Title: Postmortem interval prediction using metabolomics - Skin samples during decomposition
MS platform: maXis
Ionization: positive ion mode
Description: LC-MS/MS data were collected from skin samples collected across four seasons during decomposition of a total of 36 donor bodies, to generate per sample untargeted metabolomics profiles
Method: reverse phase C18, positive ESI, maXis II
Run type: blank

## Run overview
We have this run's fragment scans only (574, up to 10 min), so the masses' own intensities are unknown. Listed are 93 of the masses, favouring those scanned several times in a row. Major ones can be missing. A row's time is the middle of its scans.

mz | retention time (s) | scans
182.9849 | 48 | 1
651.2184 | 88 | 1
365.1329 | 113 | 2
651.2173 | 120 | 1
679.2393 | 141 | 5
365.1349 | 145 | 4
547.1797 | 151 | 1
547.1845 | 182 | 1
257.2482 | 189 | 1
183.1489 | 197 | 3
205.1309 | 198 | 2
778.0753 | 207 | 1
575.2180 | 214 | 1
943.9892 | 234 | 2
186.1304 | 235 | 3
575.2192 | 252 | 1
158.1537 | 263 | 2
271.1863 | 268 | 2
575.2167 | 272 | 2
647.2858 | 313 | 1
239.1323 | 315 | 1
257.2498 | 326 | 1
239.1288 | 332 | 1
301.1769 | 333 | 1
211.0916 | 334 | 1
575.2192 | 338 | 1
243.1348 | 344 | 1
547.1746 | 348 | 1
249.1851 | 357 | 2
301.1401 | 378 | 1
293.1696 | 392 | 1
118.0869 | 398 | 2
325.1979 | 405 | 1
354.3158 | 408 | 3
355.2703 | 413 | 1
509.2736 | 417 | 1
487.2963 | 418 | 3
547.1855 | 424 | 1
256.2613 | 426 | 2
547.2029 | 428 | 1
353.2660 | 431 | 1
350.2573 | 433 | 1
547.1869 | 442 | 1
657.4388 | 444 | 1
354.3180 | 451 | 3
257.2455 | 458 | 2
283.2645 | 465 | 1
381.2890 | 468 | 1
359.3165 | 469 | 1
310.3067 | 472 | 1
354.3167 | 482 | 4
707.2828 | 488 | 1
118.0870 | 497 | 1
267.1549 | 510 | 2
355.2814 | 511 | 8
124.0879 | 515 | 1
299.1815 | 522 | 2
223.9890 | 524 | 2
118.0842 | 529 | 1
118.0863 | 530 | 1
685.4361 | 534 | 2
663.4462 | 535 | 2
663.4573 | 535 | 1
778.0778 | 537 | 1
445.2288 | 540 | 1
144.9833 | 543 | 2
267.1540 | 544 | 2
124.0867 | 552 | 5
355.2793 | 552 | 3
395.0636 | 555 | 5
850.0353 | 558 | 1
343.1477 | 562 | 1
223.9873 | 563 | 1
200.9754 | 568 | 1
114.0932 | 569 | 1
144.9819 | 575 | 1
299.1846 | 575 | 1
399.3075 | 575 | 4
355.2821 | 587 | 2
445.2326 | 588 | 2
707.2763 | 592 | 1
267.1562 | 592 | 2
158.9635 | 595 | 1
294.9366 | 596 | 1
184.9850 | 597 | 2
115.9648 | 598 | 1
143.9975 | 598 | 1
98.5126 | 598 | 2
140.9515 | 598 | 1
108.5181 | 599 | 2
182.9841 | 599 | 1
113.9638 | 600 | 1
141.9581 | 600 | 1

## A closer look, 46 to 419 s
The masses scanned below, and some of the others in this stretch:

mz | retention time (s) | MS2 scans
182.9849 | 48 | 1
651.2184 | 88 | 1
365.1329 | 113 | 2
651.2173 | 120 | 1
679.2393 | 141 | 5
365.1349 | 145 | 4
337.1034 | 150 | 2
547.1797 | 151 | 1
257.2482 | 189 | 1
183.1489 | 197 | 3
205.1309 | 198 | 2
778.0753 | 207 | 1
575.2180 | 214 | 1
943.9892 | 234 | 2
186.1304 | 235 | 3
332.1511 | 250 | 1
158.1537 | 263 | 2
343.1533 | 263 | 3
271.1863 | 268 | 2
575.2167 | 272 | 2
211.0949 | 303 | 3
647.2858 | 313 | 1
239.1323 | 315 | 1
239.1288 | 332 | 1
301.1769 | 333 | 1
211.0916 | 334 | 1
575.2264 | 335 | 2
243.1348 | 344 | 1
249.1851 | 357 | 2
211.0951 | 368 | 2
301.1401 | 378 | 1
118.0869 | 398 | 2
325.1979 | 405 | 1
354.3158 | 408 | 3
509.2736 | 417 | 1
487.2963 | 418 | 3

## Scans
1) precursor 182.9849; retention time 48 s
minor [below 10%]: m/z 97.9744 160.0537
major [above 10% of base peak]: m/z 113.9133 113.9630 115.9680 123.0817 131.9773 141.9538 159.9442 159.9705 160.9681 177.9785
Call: Reads as inorganic or metal-containing ion. (p = 0.80)

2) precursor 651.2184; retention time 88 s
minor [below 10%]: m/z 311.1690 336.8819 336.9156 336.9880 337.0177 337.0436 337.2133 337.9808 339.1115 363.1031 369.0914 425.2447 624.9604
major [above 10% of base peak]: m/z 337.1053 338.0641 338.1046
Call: Best ion formula, uncertain: C36H36NaO10+. (p = 0.62)

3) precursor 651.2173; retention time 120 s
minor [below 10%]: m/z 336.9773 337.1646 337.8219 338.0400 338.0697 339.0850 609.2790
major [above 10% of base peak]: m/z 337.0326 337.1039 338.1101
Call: Best ion formula, uncertain: C36H36NaO10+. (p = 0.62)

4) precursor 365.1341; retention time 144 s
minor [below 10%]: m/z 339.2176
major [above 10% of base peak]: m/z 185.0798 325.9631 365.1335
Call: Composition C20H22NaO5+; not identified further. This ion alone may not settle the call.

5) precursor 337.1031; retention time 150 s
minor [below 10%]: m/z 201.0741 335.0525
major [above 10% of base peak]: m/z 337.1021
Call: Best ion formula, uncertain: C18H18NaO5+. This ion alone may not settle the call.

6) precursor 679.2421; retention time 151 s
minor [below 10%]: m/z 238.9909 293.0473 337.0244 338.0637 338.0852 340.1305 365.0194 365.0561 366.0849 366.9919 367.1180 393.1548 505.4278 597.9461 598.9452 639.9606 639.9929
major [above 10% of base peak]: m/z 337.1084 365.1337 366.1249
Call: Ranked ion formulas (unconfirmed): C29H43O18+, score 0.32.

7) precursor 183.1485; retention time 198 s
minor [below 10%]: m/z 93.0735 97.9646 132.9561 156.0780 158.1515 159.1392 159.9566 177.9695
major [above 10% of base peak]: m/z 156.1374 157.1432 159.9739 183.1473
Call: C10H19N2O+; most likely C10H18N2O as [M+H]+. No structure assigned. A better scan would help confirm this. (p = 0.91).
Peak formulas, by exact mass:
- 183.1473 C10H19N2O+ precursor
- 156.1374 C9H18NO+ loss of HCN

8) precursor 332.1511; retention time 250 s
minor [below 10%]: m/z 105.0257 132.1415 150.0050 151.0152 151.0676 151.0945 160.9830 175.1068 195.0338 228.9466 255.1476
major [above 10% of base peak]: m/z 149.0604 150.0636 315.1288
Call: Composition C18H22NO5+; not identified further. A better scan would help confirm this. (p = 0.93).
Peak formulas, by exact mass:
- 149.0604 C9H9O2+

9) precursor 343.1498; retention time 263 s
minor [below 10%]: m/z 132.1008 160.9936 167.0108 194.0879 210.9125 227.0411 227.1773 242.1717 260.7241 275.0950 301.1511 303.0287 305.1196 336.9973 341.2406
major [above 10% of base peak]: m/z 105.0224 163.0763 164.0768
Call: Tentatively Di(propylene glycol) dibenzoate, CC(COCC(C)OC(=O)c1ccccc1)OC(=O)c1ccccc1 (C20H22O5, [M+H]+). A better scan would help confirm this. (p = 0.56).
Ranked candidates for C20H22O5 [M+H]+:
- Di(propylene glycol) dibenzoate, CC(COCC(C)OC(=O)c1ccccc1)OC(=O)c1ccccc1 56%
- 2-(2-benzoyloxypropoxy)propyl benzoate, CC(COC(=O)c1ccccc1)OCC(C)OC(=O)c1ccccc1 5%
- 3-(3-benzoyloxypropoxy)propyl benzoate, O=C(OCCCOCCCOC(=O)c1ccccc1)c1ccccc1 4%
- something else 35%
Peak formulas, by exact mass:
- 163.0763 C10H11O2+

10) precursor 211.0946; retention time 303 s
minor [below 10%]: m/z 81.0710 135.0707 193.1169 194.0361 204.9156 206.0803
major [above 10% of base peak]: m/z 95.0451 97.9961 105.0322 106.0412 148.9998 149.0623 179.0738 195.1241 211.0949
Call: Composition C11H15O4+; not identified further. A better scan would help confirm this. Some main peaks are unassigned, so the spectrum may be mixed.

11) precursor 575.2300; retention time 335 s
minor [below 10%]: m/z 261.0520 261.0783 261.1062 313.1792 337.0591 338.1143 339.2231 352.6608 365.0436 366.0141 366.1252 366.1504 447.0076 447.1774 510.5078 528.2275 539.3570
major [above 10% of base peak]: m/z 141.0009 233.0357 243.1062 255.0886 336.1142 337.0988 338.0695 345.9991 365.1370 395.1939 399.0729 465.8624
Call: Best ion formula, uncertain: C31H36NaO9+. A better scan would help confirm this. (p = 0.55).
Peak formulas, by exact mass:
- 337.0591 C15H13O9+
- 261.0783 C14H13O5+
- 255.0886 C12H15O6+
- 243.1062 C8H19O8+

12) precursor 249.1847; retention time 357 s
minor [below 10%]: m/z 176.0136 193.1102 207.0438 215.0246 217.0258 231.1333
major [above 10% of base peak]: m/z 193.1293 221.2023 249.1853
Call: Composition C16H25O2+; not identified further. A better scan would help confirm this.

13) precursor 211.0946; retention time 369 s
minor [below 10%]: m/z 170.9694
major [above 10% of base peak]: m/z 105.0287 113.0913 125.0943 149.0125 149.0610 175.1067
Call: Tentatively 2-(2-Hydroxyethoxy)ethyl benzoate, O=C(OCCOCCO)c1ccccc1 (C11H14O4, [M+H]+). Some main peaks are unassigned, so the spectrum may be mixed.

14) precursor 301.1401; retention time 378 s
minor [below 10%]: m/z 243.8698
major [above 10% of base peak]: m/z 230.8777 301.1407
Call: Composition C16H22NaO4+; not identified further. This ion alone may not settle the call.

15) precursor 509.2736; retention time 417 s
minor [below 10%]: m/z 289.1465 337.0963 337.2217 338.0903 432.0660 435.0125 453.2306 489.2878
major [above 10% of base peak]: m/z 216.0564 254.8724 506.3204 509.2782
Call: Best ion formula, uncertain: C29H43NaO4P+. This ion alone may not settle the call.

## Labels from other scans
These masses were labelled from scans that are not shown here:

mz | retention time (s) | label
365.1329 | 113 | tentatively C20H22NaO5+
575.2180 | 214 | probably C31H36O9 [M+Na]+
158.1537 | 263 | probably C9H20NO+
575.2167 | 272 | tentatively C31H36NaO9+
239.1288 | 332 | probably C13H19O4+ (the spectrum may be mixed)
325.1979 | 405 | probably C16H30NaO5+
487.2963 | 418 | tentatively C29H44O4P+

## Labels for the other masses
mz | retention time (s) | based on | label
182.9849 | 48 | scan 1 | probably an inorganic or metal-containing ion
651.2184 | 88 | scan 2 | tentatively C36H36NaO10+
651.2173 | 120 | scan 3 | tentatively C36H36NaO10+
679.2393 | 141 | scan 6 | unknown
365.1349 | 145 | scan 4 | probably C20H22NaO5+
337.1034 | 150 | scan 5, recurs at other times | tentatively C18H18NaO5+ (perhaps background, or a peak's tail)
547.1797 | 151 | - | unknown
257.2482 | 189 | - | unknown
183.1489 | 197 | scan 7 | probably C10H18N2O [M+H]+
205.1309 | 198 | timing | probably [M+Na]+ of the molecule that gives 183.1489 (C10H18N2O)
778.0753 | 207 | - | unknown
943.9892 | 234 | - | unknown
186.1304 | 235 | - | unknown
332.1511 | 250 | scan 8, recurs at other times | probably C18H22NO5+ (perhaps background, or a peak's tail)
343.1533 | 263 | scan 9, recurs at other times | tentatively Di(propylene glycol) dibenzoate, C20H22O5 [M+H]+, usually a lab contaminant (perhaps background, or a peak's tail)
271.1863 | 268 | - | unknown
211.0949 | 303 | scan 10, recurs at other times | probably C11H15O4+ (the spectrum may be mixed) (perhaps background, or a peak's tail)
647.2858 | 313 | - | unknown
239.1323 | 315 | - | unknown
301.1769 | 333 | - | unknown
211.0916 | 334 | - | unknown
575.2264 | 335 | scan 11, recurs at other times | tentatively C31H36NaO9+ (perhaps background, or a peak's tail)
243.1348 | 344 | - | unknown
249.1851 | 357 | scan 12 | probably C16H25O2+
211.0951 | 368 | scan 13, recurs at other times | tentatively 2-(2-Hydroxyethoxy)ethyl benzoate, C11H14O4 [M+H]+ (the spectrum may be mixed), usually a lab contaminant (perhaps background, or a peak's tail)
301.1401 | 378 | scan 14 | probably C16H22NaO4+
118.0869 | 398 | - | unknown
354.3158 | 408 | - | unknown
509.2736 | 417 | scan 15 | tentatively C29H43NaO4P+

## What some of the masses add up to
- At 197 s, 2 masses probably come from one molecule, C10H18N2O: 183.1489 [M+H]+ and 205.1309 [M+Na]+.